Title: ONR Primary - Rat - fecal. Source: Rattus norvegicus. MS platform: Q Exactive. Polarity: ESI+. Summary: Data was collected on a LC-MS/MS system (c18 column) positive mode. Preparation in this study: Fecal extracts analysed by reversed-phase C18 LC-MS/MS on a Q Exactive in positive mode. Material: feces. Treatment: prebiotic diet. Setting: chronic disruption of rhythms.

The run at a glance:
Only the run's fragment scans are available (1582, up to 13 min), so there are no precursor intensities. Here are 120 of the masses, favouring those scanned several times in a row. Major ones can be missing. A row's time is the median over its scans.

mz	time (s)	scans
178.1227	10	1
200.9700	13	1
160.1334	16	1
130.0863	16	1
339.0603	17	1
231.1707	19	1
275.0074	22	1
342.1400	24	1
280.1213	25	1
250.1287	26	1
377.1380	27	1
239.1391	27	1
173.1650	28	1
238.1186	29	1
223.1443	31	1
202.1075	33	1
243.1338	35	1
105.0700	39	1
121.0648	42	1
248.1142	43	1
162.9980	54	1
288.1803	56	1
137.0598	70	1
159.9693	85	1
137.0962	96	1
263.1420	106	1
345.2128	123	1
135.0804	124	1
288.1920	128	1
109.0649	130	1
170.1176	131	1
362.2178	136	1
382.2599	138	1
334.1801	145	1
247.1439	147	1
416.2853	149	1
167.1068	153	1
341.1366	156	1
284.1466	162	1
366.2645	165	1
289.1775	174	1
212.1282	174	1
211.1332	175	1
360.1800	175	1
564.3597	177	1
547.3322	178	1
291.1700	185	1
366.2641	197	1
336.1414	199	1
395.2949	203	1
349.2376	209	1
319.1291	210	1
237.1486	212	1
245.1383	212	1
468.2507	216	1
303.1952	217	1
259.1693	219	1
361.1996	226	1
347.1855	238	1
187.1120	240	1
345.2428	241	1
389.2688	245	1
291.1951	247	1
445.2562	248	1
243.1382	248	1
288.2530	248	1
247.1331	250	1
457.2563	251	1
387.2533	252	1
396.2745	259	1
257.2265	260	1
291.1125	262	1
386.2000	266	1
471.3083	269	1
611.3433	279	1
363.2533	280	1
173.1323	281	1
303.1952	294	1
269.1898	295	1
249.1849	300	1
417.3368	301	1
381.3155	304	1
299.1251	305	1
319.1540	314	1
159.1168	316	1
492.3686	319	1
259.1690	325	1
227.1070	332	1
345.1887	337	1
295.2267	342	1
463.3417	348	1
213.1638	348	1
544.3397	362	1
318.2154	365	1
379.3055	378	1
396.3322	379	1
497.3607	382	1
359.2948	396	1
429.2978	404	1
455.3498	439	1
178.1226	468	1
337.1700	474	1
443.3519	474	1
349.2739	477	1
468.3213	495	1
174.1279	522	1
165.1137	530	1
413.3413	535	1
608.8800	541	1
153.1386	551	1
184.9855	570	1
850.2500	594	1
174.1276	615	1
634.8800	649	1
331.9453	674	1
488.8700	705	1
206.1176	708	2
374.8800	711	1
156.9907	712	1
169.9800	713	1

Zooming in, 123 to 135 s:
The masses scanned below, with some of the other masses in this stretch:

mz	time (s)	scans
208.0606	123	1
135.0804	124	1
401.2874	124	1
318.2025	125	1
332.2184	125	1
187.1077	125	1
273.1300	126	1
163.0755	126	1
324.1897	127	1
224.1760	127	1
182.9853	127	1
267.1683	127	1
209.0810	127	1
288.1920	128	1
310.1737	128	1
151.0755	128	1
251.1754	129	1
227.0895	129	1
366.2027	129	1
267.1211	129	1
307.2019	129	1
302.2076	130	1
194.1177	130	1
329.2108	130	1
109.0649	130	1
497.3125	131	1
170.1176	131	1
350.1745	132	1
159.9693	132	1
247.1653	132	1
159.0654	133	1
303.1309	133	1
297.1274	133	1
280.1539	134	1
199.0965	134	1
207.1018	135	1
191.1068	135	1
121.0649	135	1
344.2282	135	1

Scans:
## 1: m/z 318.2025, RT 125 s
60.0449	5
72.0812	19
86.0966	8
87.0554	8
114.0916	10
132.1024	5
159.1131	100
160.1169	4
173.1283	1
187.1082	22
Ion C14H28N3O5+, likely [M+H]+ of C14H27N3O5; structure open. Likely class: Carboxylic acids and derivatives.
Candidates for C14H27N3O5 [M+H]+, with the chance of each: Ser-Val-Leu, CC(C)CC(NC(=O)C(NC(=O)C(N)CO)C(C)C)C(=O)O: 15%; Ser-Val-Ile, CCC(C)C(NC(=O)C(NC(=O)C(N)CO)C(C)C)C(=O)O: 12%; not listed: 73%
Annotated peaks: 187.1082 = C8H15N2O3+; 159.1131 = C7H15N2O2+; 132.1024 = C6H14NO2+; 114.0916 = C6H12NO+; 87.0554 = C3H7N2O+; 86.0966 = C5H12N+; 72.0812 = C4H10N+; 60.0449 = C2H6NO+

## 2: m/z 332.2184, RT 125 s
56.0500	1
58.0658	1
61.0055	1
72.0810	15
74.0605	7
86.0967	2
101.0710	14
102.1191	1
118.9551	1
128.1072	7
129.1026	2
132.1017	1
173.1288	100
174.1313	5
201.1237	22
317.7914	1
Ion C15H30N3O5+, likely [M+H]+ of C15H29N3O5; structure open.
Candidates for C15H29N3O5 [M+H]+, with the chance of each: Thr-Val-Leu, CC(C)CC(NC(=O)C(NC(=O)C(N)C(C)O)C(C)C)C(=O)O: 21%; Thr-Val-Ile, CCC(C)C(NC(=O)C(NC(=O)C(N)C(C)O)C(C)C)C(=O)O: 9%; not listed: 70%
Annotated peaks: 201.1237 = C9H17N2O3+; 173.1288 = C8H17N2O2+; 128.1072 = C7H14NO+; 101.0710 = C4H9N2O+; 74.0605 = C3H8NO+; 72.0810 = C4H10N+

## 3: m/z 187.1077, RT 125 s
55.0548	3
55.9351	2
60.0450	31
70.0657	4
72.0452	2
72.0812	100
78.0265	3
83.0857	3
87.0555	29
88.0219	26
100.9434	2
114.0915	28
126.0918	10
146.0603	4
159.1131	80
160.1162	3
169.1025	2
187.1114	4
The ion is C8H15N2O3+. Likely class: Carboxylic acids and derivatives.
Annotated peaks: 159.1131 = C7H15N2O2+ loss of CO; 126.0918 = C7H12NO+ loss of CH3NO2; 114.0915 = C6H12NO+ loss of C2H3NO2; 87.0555 = C3H7N2O+; 72.0812 = C4H10N+; 60.0450 = C2H6NO+

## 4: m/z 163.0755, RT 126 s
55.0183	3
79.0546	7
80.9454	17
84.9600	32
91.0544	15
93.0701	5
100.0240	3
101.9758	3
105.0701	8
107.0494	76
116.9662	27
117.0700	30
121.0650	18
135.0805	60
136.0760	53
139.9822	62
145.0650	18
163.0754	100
The ion is C10H11O2+.
Annotated peaks: 163.0754 = C10H11O2+ (precursor); 145.0650 = C10H9O+ loss of H2O; 135.0805 = C9H11O+ loss of CO; 121.0650 = C8H9O+ loss of C2H2O; 117.0700 = C9H9+ loss of CH2O2; 107.0494 = C7H7O+ loss of C3H4O; 105.0701 = C8H9+ loss of C2H2O2; 93.0701 = C7H9+ loss of C3H2O2; 91.0544 = C7H7+ loss of C3H4O2; 79.0546 = C6H7+ loss of C4H4O2; 55.0183 = C3H3O+

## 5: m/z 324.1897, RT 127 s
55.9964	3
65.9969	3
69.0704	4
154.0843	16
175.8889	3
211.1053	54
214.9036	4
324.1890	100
Tentative composition C14H27N3NaO4+.
Annotated peaks: 324.1890 = C14H27N3NaO4+ (precursor); 211.1053 = C8H16N2NaO3+; 154.0843 = C6H13NNaO2+; 69.0704 = C5H9+; 65.9969 = C3NO+

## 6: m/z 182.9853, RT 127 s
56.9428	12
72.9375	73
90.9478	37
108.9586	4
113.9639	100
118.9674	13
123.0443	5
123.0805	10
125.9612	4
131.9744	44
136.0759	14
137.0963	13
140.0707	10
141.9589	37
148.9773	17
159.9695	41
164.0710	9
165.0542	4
Reads as inorganic or metal-containing ion.

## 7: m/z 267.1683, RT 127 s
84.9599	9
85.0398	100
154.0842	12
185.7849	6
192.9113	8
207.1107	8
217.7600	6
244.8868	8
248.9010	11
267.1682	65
Ion C12H24N2NaO3+, likely [M+Na]+ of C12H24N2O3; structure open. Likely class: Carboxylic acids and derivatives. This ion alone may not settle the call.
Annotated peaks: 267.1682 = C12H24N2NaO3+ (precursor); 207.1107 = C9H16N2NaO2+ loss of C3H8O; 154.0842 = C6H13NNaO2+; 85.0398 = C3H5N2O+

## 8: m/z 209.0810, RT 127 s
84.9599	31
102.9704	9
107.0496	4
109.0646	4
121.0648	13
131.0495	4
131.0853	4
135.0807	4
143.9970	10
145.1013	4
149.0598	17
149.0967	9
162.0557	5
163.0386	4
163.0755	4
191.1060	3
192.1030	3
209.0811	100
Tentative composition C11H13O4+. This scan alone may not settle the call.
Annotated peaks: 209.0811 = C11H13O4+ (precursor); 163.0755 = C10H11O2+ loss of CH2O2; 163.0386 = C9H7O3+ loss of C2H6O; 149.0598 = C9H9O2+ loss of C2H4O2; 135.0807 = C9H11O+ loss of C2H2O3; 131.0853 = C10H11+ loss of CH2O4; 131.0495 = C9H7O+ loss of C2H6O3; 121.0648 = C8H9O+ loss of C3H4O3; 109.0646 = C7H9O+; 107.0496 = C7H7O+

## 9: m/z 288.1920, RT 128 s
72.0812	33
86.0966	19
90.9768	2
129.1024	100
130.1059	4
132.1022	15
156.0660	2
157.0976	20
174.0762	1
Ion C13H26N3O4+, likely [M+H]+ of C13H25N3O4; structure open.
Candidates for C13H25N3O4 [M+H]+, with the chance of each: Gly-Val-Leu, CC(C)CC(NC(=O)C(NC(=O)CN)C(C)C)C(=O)O: 32%; Gly-Val-Ile, CCC(C)C(NC(=O)C(NC(=O)CN)C(C)C)C(=O)O: 7%; not listed: 61%
Annotated peaks: 157.0976 = C7H13N2O2+; 132.1022 = C6H14NO2+; 129.1024 = C6H13N2O+; 86.0966 = C5H12N+; 72.0812 = C4H10N+

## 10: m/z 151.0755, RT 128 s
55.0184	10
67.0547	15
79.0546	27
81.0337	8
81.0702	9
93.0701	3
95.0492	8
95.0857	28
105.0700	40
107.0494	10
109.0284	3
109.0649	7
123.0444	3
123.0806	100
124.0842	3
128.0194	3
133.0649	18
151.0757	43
The ion is C9H11O2+.
Candidates for C9H12O3 [M+H-H2O]+, with the chance of each: 4-(cyclopenten-1-yl)-4-oxobutanoic acid, O=C(O)CCC(=O)C1=CCCC1: 12%; 3-(4-oxocyclohex-2-en-1-yl)propanoic acid, O=C(O)CCC1C=CC(=O)CC1: 8%; not listed: 80%
Annotated peaks: 151.0757 = C9H11O2+ (precursor); 133.0649 = C9H9O+ loss of H2O; 123.0806 = C8H11O+ loss of CO; 109.0649 = C7H9O+ loss of C2H2O; 107.0494 = C7H7O+ loss of C2H4O; 105.0700 = C8H9+ loss of CH2O2; 95.0857 = C7H11+ loss of C2O2; 95.0492 = C6H7O+ loss of C3H4O; 81.0702 = C6H9+ loss of C3H2O2; 81.0337 = C5H5O+ loss of C4H6O; 79.0546 = C6H7+ loss of C3H4O2; 67.0547 = C5H7+ loss of C4H4O2; 55.0184 = C3H3O+ loss of C6H8O

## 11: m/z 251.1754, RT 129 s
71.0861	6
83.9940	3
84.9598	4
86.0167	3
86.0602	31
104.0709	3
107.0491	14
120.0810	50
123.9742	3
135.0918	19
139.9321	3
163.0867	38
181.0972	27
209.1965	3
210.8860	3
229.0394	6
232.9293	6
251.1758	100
Ion C14H23N2O2+, likely [M+H]+ of C14H22N2O2; structure open. Likely class: Benzene and substituted derivatives.
Annotated peaks: 251.1758 = C14H23N2O2+ (precursor); 181.0972 = C9H13N2O2+ loss of C5H10; 163.0867 = C9H11N2O+ loss of C5H12O; 135.0918 = C8H11N2+; 120.0810 = C8H10N+; 107.0491 = C7H7O+; 104.0709 = C4H10NO2+; 86.0602 = C4H8NO+; 71.0861 = C5H11+

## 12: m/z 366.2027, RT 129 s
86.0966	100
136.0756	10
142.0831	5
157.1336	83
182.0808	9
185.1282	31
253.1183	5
Ion C18H28N3O5+, likely [M+H]+ of C18H27N3O5; structure open. This scan alone may not settle the call.
Candidates for C18H27N3O5 [M+H]+, with the chance of each: Ile-Ala-Tyr, CCC(C)C(N)C(=O)NC(C)C(=O)NC(Cc1ccc(O)cc1)C(=O)O: 14%; Ala-Ile-Tyr, CCC(C)C(NC(=O)C(C)N)C(=O)NC(Cc1ccc(O)cc1)C(=O)O: 8%; Leu-Ala-Tyr, CC(C)CC(N)C(=O)NC(C)C(=O)NC(Cc1ccc(O)cc1)C(=O)O: 5%; not listed: 73%
Annotated peaks: 253.1183 = C12H17N2O4+; 185.1282 = C9H17N2O2+; 182.0808 = C9H12NO3+; 157.1336 = C8H17N2O+; 136.0756 = C8H10NO+; 86.0966 = C5H12N+

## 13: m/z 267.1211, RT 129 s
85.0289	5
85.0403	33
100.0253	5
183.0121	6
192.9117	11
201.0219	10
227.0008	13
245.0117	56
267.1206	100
Low-mass fragments fit 85.0403 C3H5N2O+, 85.0289 C4H5O2+.

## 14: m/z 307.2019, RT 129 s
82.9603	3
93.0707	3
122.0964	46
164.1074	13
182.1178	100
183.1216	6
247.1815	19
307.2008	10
Tentative composition C17H27N2O3+.
Annotated peaks: 307.2008 = C17H27N2O3+ (precursor); 247.1815 = C15H23N2O+ loss of C2H4O2; 182.1178 = C10H16NO2+; 164.1074 = C10H14NO+; 122.0964 = C8H12N+

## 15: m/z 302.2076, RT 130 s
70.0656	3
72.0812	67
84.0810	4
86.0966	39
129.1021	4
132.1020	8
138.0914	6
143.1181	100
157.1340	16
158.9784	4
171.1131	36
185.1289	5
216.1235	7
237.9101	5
Ion C14H28N3O4+, likely [M+H]+ of C14H27N3O4; structure open.
Candidates for C14H27N3O4 [M+H]+, with the chance of each: Ala-Val-Ile, CCC(C)C(NC(=O)C(NC(=O)C(C)N)C(C)C)C(=O)O: 18%; Ala-Val-Leu, CC(C)CC(NC(=O)C(NC(=O)C(C)N)C(C)C)C(=O)O: 12%; not listed: 70%
Annotated peaks: 216.1235 = C10H18NO4+ loss of C4H10N2; 185.1289 = C9H17N2O2+; 171.1131 = C8H15N2O2+; 157.1340 = C8H17N2O+; 143.1181 = C7H15N2O+; 138.0914 = C8H12NO+; 132.1020 = C6H14NO2+; 86.0966 = C5H12N+; 72.0812 = C4H10N+

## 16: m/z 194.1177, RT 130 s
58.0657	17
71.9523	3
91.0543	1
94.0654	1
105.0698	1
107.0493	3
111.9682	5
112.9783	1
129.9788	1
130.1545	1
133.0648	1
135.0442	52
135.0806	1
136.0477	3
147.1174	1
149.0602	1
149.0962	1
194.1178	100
[M]+ of C11H16NO2; a weak lead is (4-carboxyphenyl)methyl-trimethylazanium, C[N+](C)(C)Cc1ccc(C(=O)O)cc1 or something close to it.
Candidates for C11H16NO2 [M]+, with the chance of each: (4-carboxyphenyl)methyl-trimethylazanium, C[N+](C)(C)Cc1ccc(C(=O)O)cc1: 48%; (3-carboxyphenyl)methyl-trimethylazanium, C[N+](C)(C)Cc1cccc(C(=O)O)c1: 6%; not listed: 46%
Annotated peaks: 194.1178 = C11H16NO2+ (precursor); 135.0442 = C8H7O2+ loss of C3H9N; 107.0493 = C7H7O+ loss of C4H9NO; 58.0657 = C3H8N+

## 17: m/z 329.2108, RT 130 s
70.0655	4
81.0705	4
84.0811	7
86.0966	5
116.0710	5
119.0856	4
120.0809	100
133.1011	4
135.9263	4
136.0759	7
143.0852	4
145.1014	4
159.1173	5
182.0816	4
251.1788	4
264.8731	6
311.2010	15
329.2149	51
Mass differences fit H2O to 311.2010. Low-mass fragments fit 159.1173 C12H15+, 136.0759 C8H10NO+, 120.0809 C8H10N+, 84.0811 C5H10N+. Commonly read as 120.0809 (phenylalanine immonium), though other structures fit.

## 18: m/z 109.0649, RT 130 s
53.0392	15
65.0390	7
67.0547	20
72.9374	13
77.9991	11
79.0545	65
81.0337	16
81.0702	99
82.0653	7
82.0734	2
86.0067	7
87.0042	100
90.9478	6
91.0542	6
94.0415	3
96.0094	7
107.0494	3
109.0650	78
The ion is C7H9O+.
Annotated peaks: 109.0650 = C7H9O+ (precursor); 91.0542 = C7H7+ loss of H2O; 81.0702 = C6H9+ loss of CO; 81.0337 = C5H5O+ loss of C2H4; 79.0545 = C6H7+ loss of CH2O; 67.0547 = C5H7+ loss of C2H2O; 65.0390 = C5H5+ loss of C2H4O; 53.0392 = C4H5+ loss of C3H4O

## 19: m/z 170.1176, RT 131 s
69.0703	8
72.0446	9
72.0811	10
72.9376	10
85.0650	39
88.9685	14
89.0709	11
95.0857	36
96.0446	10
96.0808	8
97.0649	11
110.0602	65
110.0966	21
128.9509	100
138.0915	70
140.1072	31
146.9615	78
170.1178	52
Ion C9H16NO2+, likely [M+H]+ of C9H15NO2; structure open.
Annotated peaks: 170.1178 = C9H16NO2+ (precursor); 140.1072 = C8H14NO+ loss of CH2O; 138.0915 = C8H12NO+ loss of CH4O; 110.0966 = C7H12N+ loss of C2H4O2; 110.0602 = C6H8NO+ loss of C3H8O; 97.0649 = C6H9O+ loss of C3H7NO; 96.0808 = C6H10N+ loss of C3H6O2; 96.0446 = C5H6NO+ loss of C4H10O; 95.0857 = C7H11+ loss of C2H5NO2; 85.0650 = C5H9O+ loss of C4H7NO; 72.0811 = C4H10N+ loss of C5H6O2; 72.0446 = C3H6NO+ loss of C6H10O; 69.0703 = C5H9+

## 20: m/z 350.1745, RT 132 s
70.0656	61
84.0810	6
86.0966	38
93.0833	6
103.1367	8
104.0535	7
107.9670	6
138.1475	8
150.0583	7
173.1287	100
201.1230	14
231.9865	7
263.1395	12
Ion C14H28N3O5S+, likely [M+H]+ of C14H27N3O5S; structure open.
Annotated peaks: 263.1395 = C14H19N2O3+; 201.1230 = C9H17N2O3+; 173.1287 = C8H17N2O2+; 150.0583 = C5H12NO2S+; 104.0535 = C4H10NS+; 86.0966 = C5H12N+; 84.0810 = C5H10N+; 70.0656 = C4H8N+

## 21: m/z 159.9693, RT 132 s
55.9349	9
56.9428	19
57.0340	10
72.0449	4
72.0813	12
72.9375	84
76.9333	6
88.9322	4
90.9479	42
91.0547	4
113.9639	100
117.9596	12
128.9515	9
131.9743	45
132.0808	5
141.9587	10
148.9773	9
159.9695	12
Reads as inorganic or metal-containing ion.

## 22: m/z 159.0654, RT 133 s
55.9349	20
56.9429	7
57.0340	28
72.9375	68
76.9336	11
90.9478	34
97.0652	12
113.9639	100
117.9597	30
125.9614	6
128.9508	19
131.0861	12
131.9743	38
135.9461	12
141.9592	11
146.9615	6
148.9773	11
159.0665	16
Tentative composition C7H11O4+. The call may need more than this one scan. Much of the strong signal is not assigned to this ion.

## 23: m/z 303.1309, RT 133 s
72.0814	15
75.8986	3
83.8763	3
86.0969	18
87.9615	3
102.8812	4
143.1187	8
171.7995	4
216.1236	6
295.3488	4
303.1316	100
Low-mass fragments fit 143.1187 C7H15N2O+, 86.0969 C5H12N+, 72.0814 C4H10N+. Commonly read as 86.0969 (leucine or isoleucine immonium), though other structures fit.

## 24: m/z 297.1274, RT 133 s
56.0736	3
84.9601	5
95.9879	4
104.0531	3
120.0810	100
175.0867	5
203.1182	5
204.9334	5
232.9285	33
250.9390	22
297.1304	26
Likely H-Phe-Met-OH, CSCCC(NC(=O)C(N)Cc1ccccc1)C(=O)O or a close isomer (C14H20N2O3S, [M+H]+).
Annotated peaks: 297.1304 = C14H21N2O3S+ (precursor); 203.1182 = C12H15N2O+ loss of C2H6O2S; 175.0867 = C10H11N2O+; 120.0810 = C8H10N+

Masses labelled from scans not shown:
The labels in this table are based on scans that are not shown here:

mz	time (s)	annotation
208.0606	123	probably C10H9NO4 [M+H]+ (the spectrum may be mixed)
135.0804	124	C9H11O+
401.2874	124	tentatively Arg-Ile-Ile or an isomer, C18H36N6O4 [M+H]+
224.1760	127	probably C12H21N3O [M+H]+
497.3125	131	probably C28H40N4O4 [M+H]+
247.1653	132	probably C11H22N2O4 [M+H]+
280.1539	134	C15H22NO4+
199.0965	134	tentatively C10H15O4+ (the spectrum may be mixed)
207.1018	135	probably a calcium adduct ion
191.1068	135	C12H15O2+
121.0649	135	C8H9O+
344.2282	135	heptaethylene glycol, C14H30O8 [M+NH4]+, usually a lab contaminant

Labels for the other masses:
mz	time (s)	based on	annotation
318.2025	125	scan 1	probably C14H27N3O5 [M+H]+
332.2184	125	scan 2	probably C15H29N3O5 [M+H]+
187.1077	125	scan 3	C8H15N2O3+
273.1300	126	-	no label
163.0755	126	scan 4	C10H11O2+
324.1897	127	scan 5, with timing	probably [M+Na]+ of the molecule that gives 302.2076 (C14H27N3O4)
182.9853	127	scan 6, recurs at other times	probably an inorganic or metal-containing ion (perhaps background, or a peak's tail)
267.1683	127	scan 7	probably C12H24N2O3 [M+Na]+
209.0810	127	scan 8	tentatively C11H13O4+
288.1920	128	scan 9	probably C13H25N3O4 [M+H]+
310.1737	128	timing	probably [M+Na]+ of the molecule that gives 288.1920 (C13H25N3O4)
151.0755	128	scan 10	C9H11O2+
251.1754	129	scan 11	probably C14H22N2O2 [M+H]+
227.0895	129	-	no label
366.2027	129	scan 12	probably C18H27N3O5 [M+H]+
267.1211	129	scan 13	no label
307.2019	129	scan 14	tentatively C17H27N2O3+
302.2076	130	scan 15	probably C14H27N3O4 [M+H]+
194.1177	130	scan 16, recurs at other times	tentatively (4-carboxyphenyl)methyl-trimethylazanium or an isomer, C11H16NO2 [M]+, usually a lab contaminant (perhaps background, or a peak's tail)
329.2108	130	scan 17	no label
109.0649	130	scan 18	C7H9O+
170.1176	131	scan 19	probably C9H15NO2 [M+H]+
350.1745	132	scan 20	probably C14H27N3O5S [M+H]+
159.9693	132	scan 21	probably an inorganic or metal-containing ion
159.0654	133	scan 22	tentatively C7H11O4+ (the spectrum may be mixed)
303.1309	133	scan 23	no label
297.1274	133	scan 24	likely H-Phe-Met-OH or an isomer, C14H20N2O3S [M+H]+

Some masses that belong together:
- At 128 s, 2 masses probably come from one molecule, C13H25N3O4: 288.1920 [M+H]+ and 310.1737 [M+Na]+.
- At 130 s, 2 masses probably come from one molecule, C14H27N3O4: 302.2076 [M+H]+ and 324.1897 [M+Na]+.